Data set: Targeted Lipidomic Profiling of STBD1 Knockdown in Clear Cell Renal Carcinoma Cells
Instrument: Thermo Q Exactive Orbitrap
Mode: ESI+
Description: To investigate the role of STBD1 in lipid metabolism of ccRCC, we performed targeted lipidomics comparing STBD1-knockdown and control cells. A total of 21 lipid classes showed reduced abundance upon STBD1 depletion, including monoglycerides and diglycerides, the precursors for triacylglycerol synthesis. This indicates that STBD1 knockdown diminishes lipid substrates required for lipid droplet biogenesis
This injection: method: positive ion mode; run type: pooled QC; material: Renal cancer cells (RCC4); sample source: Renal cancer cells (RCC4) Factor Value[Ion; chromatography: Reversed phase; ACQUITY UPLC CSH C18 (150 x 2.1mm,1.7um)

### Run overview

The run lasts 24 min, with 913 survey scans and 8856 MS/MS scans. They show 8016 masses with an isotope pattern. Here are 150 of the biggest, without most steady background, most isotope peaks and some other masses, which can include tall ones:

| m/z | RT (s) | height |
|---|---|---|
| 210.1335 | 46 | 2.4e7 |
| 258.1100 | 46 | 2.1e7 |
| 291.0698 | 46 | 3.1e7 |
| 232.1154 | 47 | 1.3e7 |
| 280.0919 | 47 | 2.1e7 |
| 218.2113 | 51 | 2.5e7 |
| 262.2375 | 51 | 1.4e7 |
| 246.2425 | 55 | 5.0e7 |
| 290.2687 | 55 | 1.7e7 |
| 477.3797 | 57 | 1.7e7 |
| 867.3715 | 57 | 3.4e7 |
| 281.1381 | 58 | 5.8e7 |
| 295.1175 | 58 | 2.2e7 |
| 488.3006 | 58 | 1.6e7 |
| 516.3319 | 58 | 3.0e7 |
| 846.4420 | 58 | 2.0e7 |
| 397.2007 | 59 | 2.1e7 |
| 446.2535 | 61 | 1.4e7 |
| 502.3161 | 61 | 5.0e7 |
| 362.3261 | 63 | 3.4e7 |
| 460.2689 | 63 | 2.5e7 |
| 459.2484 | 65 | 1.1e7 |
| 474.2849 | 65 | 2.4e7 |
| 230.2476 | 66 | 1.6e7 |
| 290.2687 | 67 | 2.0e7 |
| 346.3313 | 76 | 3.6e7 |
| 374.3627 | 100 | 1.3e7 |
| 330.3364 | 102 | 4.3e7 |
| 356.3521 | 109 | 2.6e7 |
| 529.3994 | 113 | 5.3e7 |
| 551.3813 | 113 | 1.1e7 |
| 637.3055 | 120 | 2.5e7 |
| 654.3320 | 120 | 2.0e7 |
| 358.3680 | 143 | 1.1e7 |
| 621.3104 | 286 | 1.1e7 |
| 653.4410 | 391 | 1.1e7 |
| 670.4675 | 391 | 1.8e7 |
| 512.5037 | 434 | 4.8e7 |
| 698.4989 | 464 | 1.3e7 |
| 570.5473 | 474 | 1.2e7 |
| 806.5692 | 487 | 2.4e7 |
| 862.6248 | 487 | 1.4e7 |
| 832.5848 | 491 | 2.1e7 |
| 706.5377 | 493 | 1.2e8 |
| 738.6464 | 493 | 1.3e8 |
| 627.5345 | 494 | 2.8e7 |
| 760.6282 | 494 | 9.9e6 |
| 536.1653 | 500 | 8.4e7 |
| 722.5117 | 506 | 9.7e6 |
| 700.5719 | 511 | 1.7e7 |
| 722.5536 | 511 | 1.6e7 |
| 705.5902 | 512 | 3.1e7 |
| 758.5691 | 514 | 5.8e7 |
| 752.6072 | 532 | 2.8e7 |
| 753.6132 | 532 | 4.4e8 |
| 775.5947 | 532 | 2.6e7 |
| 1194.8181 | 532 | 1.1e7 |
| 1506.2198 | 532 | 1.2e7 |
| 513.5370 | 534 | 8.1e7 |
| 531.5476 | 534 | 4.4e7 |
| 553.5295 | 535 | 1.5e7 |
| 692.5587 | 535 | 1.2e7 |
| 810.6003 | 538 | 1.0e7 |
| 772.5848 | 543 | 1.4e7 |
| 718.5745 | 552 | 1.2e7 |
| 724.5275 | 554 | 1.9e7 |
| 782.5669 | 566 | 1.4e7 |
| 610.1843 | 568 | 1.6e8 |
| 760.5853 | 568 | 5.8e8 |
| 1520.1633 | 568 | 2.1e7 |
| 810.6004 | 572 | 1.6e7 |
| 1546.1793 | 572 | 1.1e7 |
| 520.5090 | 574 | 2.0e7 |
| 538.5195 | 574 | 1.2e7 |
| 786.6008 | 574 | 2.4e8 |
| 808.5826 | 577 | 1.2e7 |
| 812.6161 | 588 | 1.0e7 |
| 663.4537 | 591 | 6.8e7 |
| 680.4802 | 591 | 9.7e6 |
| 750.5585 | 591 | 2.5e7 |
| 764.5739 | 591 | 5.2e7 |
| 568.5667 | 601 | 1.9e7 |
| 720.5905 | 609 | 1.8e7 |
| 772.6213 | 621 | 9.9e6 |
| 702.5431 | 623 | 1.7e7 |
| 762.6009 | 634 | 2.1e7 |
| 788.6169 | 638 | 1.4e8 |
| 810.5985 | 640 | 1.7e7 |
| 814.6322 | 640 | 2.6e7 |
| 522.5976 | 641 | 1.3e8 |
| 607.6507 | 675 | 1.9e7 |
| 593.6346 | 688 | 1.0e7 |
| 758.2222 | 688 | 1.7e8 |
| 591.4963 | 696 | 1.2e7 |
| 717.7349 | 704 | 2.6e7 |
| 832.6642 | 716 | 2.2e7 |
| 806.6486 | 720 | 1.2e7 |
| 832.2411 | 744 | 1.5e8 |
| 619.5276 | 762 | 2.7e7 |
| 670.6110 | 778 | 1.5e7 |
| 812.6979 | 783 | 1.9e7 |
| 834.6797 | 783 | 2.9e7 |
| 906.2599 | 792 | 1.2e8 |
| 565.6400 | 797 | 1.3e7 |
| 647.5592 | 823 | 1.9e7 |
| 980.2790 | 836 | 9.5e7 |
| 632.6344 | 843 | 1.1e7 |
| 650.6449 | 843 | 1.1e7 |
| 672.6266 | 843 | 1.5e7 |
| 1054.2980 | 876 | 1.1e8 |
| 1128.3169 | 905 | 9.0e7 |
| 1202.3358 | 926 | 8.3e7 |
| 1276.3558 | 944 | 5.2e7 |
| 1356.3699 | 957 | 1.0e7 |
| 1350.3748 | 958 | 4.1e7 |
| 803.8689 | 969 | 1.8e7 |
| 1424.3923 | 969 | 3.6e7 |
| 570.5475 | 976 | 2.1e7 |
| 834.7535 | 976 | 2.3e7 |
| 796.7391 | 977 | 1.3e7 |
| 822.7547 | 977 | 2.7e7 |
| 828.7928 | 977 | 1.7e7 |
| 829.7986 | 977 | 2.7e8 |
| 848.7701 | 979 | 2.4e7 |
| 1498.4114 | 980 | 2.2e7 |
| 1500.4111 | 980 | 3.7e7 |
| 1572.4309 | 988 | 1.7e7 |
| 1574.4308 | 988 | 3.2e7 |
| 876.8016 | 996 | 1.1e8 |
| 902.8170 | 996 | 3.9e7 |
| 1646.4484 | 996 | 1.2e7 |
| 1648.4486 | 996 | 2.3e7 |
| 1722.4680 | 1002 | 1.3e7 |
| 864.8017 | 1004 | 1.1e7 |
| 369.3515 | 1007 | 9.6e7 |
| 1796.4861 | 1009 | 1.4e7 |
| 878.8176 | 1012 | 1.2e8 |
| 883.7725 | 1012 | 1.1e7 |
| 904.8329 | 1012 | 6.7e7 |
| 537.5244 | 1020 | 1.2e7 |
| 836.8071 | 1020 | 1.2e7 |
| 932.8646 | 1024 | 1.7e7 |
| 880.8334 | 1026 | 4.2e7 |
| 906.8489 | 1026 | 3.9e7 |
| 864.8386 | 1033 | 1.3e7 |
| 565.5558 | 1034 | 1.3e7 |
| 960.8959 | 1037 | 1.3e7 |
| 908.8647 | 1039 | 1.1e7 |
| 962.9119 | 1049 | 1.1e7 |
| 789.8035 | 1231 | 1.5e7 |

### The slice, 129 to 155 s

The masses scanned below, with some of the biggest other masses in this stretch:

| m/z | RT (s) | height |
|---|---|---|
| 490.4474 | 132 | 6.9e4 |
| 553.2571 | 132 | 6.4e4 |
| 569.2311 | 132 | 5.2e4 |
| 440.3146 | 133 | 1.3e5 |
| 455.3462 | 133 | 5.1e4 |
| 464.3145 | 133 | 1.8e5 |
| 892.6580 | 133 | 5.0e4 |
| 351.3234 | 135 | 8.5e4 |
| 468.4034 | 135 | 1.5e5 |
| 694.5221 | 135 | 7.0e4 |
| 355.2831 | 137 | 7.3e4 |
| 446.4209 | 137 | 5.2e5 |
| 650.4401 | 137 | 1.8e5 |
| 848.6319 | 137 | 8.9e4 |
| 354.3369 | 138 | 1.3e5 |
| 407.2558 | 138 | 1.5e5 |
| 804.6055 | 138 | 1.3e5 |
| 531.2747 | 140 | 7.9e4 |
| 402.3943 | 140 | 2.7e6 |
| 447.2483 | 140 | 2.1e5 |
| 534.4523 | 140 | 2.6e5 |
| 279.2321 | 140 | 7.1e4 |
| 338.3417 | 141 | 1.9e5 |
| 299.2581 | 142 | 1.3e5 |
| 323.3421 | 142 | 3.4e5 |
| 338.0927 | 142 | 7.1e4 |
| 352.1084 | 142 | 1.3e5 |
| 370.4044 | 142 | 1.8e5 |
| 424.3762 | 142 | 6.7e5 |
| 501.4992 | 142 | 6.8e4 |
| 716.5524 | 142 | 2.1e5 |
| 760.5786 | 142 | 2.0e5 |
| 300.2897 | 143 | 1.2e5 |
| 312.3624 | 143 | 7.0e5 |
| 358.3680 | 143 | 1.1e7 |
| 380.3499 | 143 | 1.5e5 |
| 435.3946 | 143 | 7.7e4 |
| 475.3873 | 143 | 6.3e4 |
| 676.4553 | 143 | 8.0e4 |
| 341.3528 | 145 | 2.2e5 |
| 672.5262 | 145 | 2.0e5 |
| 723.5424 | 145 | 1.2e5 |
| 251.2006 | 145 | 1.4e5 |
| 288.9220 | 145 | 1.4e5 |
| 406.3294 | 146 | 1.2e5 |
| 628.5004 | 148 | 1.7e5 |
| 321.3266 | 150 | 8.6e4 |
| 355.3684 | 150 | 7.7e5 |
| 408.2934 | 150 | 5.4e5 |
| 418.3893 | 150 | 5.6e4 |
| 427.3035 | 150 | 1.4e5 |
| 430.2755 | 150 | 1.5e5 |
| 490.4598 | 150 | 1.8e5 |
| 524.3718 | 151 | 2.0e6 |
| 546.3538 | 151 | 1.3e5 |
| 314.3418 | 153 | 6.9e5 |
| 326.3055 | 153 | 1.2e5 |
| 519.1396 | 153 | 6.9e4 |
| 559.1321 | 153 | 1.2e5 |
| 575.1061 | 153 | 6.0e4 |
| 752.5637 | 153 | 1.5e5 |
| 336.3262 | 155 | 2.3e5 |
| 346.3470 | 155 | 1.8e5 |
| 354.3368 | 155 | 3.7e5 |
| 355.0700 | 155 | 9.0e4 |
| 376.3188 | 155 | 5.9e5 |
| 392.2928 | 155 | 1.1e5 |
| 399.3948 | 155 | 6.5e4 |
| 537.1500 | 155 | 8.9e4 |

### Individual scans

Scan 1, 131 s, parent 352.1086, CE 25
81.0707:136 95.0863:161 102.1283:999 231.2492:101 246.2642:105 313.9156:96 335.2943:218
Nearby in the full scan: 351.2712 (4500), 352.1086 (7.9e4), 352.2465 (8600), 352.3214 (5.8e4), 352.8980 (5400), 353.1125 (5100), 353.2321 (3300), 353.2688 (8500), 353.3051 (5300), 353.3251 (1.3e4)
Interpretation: Formula candidates: C9H22NO13+, score 0.61. Under C9H22NO13+: fragments: 95.0863 C7H11+, 81.0707 C6H9+.

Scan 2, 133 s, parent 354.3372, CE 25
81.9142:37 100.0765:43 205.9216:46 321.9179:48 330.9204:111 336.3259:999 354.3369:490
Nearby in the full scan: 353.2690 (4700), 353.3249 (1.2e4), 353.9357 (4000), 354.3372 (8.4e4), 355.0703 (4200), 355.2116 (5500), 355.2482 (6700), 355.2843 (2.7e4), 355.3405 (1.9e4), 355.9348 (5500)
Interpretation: Composition C22H44NO2+; not identified further. This scan alone may not settle the call.

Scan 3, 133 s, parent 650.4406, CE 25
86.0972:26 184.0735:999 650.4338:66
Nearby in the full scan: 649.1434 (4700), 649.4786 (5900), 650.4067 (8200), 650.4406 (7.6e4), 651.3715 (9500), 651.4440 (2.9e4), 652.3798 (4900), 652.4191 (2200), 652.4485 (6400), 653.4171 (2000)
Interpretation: Likely the lipid PC 25:1;O (C33H64NO9P, [M+H]+). Confidence 0.72.
Assigned peaks:
  184.0735 C5H15NO4P+

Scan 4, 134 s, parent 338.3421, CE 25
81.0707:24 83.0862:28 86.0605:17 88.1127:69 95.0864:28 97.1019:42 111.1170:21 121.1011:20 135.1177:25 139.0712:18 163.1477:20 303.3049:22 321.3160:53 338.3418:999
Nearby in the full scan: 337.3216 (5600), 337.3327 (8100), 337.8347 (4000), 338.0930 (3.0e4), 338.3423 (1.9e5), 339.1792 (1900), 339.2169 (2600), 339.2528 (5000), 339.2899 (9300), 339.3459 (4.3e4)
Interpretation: Likely the lipid FA 22:1 amide (C22H43NO, [M+H]+). Confidence 0.81.
Assigned peaks:
  338.3418 C22H44NO+ (precursor)
  321.3160 C22H41O+ loss of NH3
  135.1177 C10H15+
  121.1011 C9H13+
  111.1170 C8H15+
  97.1019 C7H13+
  95.0864 C7H11+
  88.1127 C5H14N+
  86.0605 C4H8NO+
  83.0862 C6H11+
  81.0707 C6H9+

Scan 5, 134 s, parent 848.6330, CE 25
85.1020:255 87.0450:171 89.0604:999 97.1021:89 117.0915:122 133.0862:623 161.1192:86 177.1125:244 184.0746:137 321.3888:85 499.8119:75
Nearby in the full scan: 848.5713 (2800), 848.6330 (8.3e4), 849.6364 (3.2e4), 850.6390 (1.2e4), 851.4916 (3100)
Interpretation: C42H90NO15+; most likely C42H86O15 as [M+NH4]+. No structure assigned. Confidence 0.78.
Chance of each structure for C42H86O15 [M+NH4]+:
  CCCCCCCCCCCCCCOCCOCCOCCOCCOCCOCCOCCOCCOCCOCCOCCOCCOCCOCCO (47%)
  not listed (53%)
Assigned peaks:
  177.1125 C8H17O4+
  133.0862 C6H13O3+
  117.0915 C6H13O2+
  97.1021 C7H13+
  89.0604 C4H9O2+
  87.0450 C4H7O2+
  85.1020 C6H13+

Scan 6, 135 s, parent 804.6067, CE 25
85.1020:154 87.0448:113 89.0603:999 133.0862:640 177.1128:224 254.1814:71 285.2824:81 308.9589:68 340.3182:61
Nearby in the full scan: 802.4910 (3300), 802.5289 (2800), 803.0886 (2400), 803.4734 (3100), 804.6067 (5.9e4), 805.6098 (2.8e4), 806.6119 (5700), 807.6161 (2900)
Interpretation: C40H86NO14+; most likely C40H82O14 as [M+NH4]+. No structure assigned. Confidence 0.91. Class: Organooxygen compounds.
Chance of each structure for C40H82O14 [M+NH4]+:
  CCCCCCCCCCCCCCOCCOCCOCCOCCOCCOCCOCCOCCOCCOCCOCCOCCOCCO (49%)
  not listed (51%)
Assigned peaks:
  177.1128 C8H17O4+
  133.0862 C6H13O3+
  89.0603 C4H9O2+
  87.0448 C4H7O2+
  85.1020 C6H13+

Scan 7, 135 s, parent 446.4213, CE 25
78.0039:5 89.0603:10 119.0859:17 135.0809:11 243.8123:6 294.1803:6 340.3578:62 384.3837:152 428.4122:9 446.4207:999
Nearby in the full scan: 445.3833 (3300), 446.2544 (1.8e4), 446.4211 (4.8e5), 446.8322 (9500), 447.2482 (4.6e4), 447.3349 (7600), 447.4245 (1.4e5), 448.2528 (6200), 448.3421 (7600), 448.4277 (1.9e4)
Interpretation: C26H56NO4+; most likely C26H55NO4 as [M+H]+. No structure assigned.

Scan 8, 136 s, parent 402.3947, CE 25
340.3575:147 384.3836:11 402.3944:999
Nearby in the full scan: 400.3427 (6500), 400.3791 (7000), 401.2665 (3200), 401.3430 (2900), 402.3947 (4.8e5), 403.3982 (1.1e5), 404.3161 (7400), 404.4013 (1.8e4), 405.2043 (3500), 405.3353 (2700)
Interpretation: Composition C24H52NO3+; not identified further.

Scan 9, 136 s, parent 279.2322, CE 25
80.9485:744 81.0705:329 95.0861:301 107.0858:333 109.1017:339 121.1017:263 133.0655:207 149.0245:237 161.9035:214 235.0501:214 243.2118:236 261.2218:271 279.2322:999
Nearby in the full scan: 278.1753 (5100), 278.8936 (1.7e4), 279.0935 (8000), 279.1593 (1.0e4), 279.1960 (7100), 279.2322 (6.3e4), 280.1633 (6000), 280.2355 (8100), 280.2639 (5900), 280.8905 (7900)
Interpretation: Composition C18H31O2+; not identified further. Confidence 1.00.
Assigned peaks:
  279.2322 C18H31O2+ (precursor)
  261.2218 C18H29O+ loss of H2O
  243.2118 C18H27+ loss of 2 H2O
  133.0655 C9H9O+
  121.1017 C9H13+
  109.1017 C8H13+
  107.0858 C8H11+
  95.0861 C7H11+
  81.0705 C6H9+

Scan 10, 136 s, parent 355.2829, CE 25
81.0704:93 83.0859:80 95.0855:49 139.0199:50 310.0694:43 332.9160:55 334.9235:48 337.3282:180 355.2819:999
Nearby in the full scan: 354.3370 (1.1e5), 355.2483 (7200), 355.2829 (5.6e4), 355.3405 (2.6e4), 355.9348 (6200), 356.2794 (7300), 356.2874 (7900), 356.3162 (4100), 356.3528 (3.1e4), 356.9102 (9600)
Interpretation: Low-mass fragments fit 95.0855 C7H11+, 83.0859 C6H11+, 81.0704 C6H9+.

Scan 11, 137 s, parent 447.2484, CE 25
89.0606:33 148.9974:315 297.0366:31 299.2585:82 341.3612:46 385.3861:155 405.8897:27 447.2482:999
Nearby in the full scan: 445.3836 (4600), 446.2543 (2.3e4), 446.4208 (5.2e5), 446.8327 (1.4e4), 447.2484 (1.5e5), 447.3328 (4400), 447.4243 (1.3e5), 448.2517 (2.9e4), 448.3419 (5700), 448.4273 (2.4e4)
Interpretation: C20H41NaO7P+; most likely C20H41O7P as [M+Na]+. No structure assigned. Confidence 0.72. The spectrum may be mixed.
Chance of each structure for C20H41O7P [M+Na]+:
  CCC(C)CCCCCCCCCCC(=O)OCC(O)COP(=O)(OC)OC (13%)
  CCCCCCCCCCCCCCC(=O)OCC(O)COP(=O)(OC)OC (in silico) (11%)
  COP(=O)(OC)OCC(O)COC(=O)CCCCCCCCCCCC(C)C (8%)
  not listed (68%)
Assigned peaks:
  447.2482 C20H41NaO7P+ (precursor)
  299.2585 C18H35O3+
  148.9974 C2H7NaO4P+
  89.0606 C4H9O2+

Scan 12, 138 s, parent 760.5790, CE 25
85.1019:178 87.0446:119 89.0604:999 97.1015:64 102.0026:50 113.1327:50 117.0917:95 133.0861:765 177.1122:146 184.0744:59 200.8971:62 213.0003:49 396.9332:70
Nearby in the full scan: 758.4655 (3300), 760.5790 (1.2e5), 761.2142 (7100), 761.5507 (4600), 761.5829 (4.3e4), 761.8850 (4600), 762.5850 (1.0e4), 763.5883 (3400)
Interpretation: C38H82NO13+; most likely C38H78O13 as [M+NH4]+. No structure assigned. Confidence 0.94. Class: Organooxygen compounds.
Assigned peaks:
  177.1122 C8H17O4+
  133.0861 C6H13O3+
  117.0917 C6H13O2+
  113.1327 C8H17+
  97.1015 C7H13+
  89.0604 C4H9O2+
  87.0446 C4H7O2+
  85.1019 C6H13+

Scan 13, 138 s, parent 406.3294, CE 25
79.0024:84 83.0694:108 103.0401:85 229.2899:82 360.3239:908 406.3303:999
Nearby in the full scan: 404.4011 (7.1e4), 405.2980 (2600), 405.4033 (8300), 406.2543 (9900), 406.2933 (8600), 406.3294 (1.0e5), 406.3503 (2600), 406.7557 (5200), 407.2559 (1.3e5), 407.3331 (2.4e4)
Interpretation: Tentative composition C23H45NNaO3+. This scan alone may not settle the call.

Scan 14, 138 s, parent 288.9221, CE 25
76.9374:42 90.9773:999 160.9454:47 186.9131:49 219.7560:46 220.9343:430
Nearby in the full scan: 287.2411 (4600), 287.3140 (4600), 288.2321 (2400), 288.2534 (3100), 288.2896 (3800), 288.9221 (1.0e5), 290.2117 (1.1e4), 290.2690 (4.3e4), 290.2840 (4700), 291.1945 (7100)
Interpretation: Likely inorganic or metal-containing ion. Confidence 0.80.

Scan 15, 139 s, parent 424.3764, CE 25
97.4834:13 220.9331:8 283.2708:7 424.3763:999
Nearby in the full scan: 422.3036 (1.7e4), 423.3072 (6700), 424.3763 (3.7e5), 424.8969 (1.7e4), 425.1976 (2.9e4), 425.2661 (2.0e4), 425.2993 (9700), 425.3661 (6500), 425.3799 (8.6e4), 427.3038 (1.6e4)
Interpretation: Composition C24H51NNaO3+; not identified further. This ion alone may not settle the call.

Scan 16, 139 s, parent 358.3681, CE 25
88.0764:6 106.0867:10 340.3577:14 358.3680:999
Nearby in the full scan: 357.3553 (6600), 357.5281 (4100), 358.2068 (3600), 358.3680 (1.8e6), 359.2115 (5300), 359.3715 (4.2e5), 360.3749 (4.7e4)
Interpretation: Composition C22H48NO2+; not identified further. Confidence 1.00.

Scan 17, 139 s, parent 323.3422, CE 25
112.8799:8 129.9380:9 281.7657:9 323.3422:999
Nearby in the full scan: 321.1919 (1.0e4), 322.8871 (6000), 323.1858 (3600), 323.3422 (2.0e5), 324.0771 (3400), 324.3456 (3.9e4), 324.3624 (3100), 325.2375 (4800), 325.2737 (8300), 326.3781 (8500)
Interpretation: Tentative composition C21H43N2+. This ion alone may not settle the call.

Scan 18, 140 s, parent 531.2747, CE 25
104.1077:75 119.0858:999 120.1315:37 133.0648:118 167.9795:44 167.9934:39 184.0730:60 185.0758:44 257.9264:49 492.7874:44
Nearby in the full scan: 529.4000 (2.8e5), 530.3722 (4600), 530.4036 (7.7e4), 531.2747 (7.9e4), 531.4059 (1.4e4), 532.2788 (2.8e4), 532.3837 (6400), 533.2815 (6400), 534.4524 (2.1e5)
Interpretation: Low-mass fragments fit 119.0858 C9H11+, 104.1077 C5H14NO+.

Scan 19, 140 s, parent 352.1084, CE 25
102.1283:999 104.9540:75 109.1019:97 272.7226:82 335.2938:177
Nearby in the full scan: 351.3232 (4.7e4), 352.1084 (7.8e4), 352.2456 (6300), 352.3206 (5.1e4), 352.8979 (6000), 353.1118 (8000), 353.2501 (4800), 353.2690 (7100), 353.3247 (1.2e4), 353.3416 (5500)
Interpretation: Formula candidates: C9H22NO13+, score 0.43. Low-mass fragments fit 109.1019 C8H13+, 102.1283 C6H16N+.

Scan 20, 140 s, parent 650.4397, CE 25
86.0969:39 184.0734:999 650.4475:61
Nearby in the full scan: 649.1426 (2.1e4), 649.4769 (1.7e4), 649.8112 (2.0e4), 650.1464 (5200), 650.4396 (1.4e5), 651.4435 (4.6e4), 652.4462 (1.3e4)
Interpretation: A weak lead: PC 25:1;O, C33H65NO9P, [M]+. Confidence 0.69.
Assigned peaks:
  650.4475 C33H65NO9P+ (precursor)
  184.0734 C5H15NO4P+

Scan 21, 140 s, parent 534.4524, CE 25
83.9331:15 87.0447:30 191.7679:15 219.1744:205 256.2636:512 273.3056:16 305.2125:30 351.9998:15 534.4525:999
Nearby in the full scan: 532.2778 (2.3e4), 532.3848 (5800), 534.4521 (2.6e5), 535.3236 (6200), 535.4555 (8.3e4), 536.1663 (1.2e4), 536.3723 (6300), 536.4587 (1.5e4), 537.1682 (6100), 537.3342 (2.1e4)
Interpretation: Tentative composition C33H60NO4+.

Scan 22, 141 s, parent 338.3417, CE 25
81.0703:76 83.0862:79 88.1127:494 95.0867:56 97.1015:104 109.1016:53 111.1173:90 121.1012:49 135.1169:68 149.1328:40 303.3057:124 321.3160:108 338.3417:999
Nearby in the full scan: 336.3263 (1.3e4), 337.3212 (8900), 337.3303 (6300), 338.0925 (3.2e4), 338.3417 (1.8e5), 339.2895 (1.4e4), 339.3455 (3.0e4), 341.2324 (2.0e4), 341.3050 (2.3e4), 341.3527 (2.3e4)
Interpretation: Likely the lipid FA 22:1 amide (C22H43NO, [M+H]+). Confidence 0.83.
Assigned peaks:
  338.3417 C22H44NO+ (precursor)
  321.3160 C22H41O+ loss of NH3
  303.3057 C22H39+ loss of H2O + NH3
  149.1328 C11H17+
  135.1169 C10H15+
  121.1012 C9H13+
  111.1173 C8H15+
  109.1016 C8H13+
  97.1015 C7H13+
  95.0867 C7H11+
  88.1127 C5H14N+
  83.0862 C6H11+
  81.0703 C6H9+

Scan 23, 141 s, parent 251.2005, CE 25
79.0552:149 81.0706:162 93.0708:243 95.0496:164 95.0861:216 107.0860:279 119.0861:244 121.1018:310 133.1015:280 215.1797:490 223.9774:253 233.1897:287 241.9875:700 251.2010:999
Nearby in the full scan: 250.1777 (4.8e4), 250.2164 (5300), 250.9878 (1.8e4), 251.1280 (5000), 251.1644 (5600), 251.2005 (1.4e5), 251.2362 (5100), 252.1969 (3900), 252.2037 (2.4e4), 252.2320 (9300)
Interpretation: Composition C16H27O2+; not identified further. Confidence 0.91.
Assigned peaks:
  251.2010 C16H27O2+ (precursor)
  215.1797 C16H23+ loss of 2 H2O
  133.1015 C10H13+
  121.1018 C9H13+
  119.0861 C9H11+
  107.0860 C8H11+
  95.0861 C7H11+
  95.0496 C6H7O+
  93.0708 C7H9+
  81.0706 C6H9+
  79.0552 C6H7+

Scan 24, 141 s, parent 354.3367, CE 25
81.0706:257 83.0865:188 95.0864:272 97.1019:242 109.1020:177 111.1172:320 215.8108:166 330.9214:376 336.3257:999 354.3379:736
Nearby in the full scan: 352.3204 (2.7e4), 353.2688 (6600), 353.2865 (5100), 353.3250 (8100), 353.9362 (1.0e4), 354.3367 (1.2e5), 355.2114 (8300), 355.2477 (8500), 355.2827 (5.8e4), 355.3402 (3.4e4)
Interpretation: Composition C22H44NO2+; not identified further.

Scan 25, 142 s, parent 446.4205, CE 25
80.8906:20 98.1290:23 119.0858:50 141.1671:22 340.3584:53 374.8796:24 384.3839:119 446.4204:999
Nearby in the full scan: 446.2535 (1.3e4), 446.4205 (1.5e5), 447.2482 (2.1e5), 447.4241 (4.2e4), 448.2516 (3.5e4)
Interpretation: Composition C26H56NO4+; not identified further.

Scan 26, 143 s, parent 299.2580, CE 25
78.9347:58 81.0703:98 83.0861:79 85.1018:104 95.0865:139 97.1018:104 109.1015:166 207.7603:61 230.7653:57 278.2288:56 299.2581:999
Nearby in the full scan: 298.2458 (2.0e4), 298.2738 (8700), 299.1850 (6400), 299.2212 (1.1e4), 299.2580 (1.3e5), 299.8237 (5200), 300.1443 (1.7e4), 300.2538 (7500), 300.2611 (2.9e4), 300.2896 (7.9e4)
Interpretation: Composition C18H35O3+; not identified further. Confidence 1.00.
Assigned peaks:
  299.2581 C18H35O3+ (precursor)
  109.1015 C8H13+
  97.1018 C7H13+
  95.0865 C7H11+
  85.1018 C6H13+
  83.0861 C6H11+
  81.0703 C6H9+

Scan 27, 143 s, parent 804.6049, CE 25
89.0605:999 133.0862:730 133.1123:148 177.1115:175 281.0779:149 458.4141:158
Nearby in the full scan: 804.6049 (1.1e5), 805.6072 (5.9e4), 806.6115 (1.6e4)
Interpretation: Tentatively CCCCCCCCCCCCCCOCCOCCOCCOCCOCCOCCOCCOCCOCCOCCOCCOCCOCCO or a related isomer (C40H82O14, [M+NH4]+). This scan alone may not settle the call. Confidence 0.54.
Assigned peaks:
  133.0862 C6H13O3+
  89.0605 C4H9O2+

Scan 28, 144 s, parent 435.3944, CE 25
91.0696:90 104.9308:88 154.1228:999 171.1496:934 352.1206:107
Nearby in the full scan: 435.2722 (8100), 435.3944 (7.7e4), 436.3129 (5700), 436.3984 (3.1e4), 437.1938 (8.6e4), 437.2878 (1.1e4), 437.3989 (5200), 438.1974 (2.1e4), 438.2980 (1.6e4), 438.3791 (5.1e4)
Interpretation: Tentative composition C27H51N2O2+. Confidence 0.69.
Assigned peaks:
  171.1496 C9H19N2O+
  154.1228 C9H16NO+

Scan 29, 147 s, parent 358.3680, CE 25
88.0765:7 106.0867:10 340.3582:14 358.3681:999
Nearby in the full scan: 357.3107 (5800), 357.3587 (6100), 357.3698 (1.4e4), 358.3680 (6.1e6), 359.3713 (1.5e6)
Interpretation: Composition C22H48NO2+; not identified further. Confidence 1.00.
Assigned peaks:
  358.3681 C22H48NO2+ (precursor)
  340.3582 C22H46NO+ loss of H2O

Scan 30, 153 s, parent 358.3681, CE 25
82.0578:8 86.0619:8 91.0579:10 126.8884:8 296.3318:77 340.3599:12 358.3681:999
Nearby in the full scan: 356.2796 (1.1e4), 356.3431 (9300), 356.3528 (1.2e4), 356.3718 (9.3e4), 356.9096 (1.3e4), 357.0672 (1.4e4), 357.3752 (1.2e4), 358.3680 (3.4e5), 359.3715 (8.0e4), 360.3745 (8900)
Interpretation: Composition C22H48NO2+; not identified further. Confidence 0.96.
Assigned peaks:
  358.3681 C22H48NO2+ (precursor)
  340.3599 C22H46NO+ loss of H2O
  296.3318 C20H42N+ loss of C2H6O2

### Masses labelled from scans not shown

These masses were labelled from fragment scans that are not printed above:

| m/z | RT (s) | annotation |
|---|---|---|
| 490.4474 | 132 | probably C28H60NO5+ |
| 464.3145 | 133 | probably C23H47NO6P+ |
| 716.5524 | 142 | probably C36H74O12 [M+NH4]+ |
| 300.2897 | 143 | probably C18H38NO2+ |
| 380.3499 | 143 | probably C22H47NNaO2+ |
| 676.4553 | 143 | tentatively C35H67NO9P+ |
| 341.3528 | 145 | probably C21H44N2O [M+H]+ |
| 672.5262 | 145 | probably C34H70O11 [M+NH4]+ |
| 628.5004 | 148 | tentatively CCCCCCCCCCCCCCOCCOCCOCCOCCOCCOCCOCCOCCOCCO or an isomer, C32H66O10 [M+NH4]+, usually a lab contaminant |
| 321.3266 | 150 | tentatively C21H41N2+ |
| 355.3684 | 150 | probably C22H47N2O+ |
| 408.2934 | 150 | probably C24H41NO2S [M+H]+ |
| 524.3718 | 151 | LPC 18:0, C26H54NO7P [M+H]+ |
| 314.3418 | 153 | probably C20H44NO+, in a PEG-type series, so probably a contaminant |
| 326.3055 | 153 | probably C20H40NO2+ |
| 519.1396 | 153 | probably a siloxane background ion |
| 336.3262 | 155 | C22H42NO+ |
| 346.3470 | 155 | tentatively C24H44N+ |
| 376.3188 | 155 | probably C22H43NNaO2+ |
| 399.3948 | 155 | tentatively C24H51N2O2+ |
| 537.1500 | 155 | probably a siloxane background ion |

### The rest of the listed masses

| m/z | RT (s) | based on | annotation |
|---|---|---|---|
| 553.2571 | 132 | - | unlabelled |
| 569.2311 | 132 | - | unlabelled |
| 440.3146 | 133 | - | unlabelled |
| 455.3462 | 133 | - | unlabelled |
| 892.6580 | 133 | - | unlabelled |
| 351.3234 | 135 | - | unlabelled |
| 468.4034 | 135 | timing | probably [M+Na]+ of the molecule that gives 446.4209 (C26H55NO4), in a PEG-type series, so probably a contaminant |
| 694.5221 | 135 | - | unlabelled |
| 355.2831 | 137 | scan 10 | unlabelled |
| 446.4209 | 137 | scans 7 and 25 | probably C26H55NO4 [M+H]+, in a PEG-type series, so probably a contaminant |
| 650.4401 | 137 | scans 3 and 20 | likely PC 25:1;O, C33H64NO9P [M+H]+ |
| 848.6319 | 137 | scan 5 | probably C42H86O15 [M+NH4]+ |
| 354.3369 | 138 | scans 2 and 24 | probably C22H44NO2+ |
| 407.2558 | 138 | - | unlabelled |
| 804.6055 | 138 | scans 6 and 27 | tentatively CCCCCCCCCCCCCCOCCOCCOCCOCCOCCOCCOCCOCCOCCOCCOCCOCCOCCO or an isomer, C40H82O14 [M+NH4]+, usually a lab contaminant |
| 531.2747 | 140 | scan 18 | unlabelled |
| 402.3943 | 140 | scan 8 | probably C24H52NO3+, in a PEG-type series, so probably a contaminant |
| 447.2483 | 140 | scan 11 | probably C20H41O7P [M+Na]+ (the spectrum may be mixed) |
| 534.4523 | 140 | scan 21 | tentatively C33H60NO4+ |
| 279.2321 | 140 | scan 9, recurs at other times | C18H31O2+ (perhaps background, or a peak's tail) |
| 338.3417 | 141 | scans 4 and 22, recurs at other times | likely FA 22:1 amide, C22H43NO [M+H]+, usually a lab contaminant (perhaps background, or a peak's tail) |
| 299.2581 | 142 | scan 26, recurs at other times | C18H35O3+ (perhaps background, or a peak's tail) |
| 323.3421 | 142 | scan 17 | tentatively C21H43N2+ |
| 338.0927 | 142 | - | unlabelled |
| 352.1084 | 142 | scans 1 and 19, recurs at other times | unlabelled (perhaps background, or a peak's tail) |
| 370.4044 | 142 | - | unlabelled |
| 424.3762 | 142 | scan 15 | probably C24H51NNaO3+ |
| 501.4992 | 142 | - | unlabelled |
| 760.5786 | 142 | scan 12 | probably C38H78O13 [M+NH4]+ |
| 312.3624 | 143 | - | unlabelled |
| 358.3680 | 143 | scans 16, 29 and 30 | C22H48NO2+, in a PEG-type series, so probably a contaminant |
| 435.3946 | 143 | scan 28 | tentatively C27H51N2O2+ |
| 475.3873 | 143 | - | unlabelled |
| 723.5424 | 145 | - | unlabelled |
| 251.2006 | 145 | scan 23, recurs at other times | C16H27O2+ (perhaps background, or a peak's tail) |
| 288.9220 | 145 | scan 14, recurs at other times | probably an inorganic or metal-containing ion (perhaps background, or a peak's tail) |
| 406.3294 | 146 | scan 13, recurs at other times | tentatively C23H45NNaO3+ (perhaps background, or a peak's tail) |
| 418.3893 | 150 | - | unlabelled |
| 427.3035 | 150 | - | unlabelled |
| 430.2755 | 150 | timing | probably [M+Na]+ of the molecule that gives 408.2934 (C24H41NO2S) |
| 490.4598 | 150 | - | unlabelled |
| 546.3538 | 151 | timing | probably [M+Na]+ of the molecule that gives 524.3718 (LPC 18:0) |
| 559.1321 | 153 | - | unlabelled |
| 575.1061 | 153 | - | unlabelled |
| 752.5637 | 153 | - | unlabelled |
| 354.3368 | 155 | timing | probably [M+H]+ of the molecule that gives 376.3188 (C22H43NO2) |
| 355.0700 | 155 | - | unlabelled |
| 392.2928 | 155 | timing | probably [M+K]+ of the molecule that gives 376.3188 (C22H43NO2) |

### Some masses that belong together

- At 137 s, 2 masses probably come from one molecule, C26H55NO4, in a PEG-type series, so probably a contaminant: 446.4209 [M+H]+ and 468.4034 [M+Na]+.
- At 150 s, 2 masses probably come from one molecule, C24H41NO2S: 408.2934 [M+H]+ and 430.2755 [M+Na]+.
- At 151 s, 2 masses probably come from one molecule, LPC 18:0 (C26H54NO7P): 524.3718 [M+H]+ and 546.3538 [M+Na]+.
- At 155 s, 3 masses probably come from one molecule, C22H43NO2: 376.3188 [M+Na]+, 354.3368 [M+H]+ and 392.2928 [M+K]+.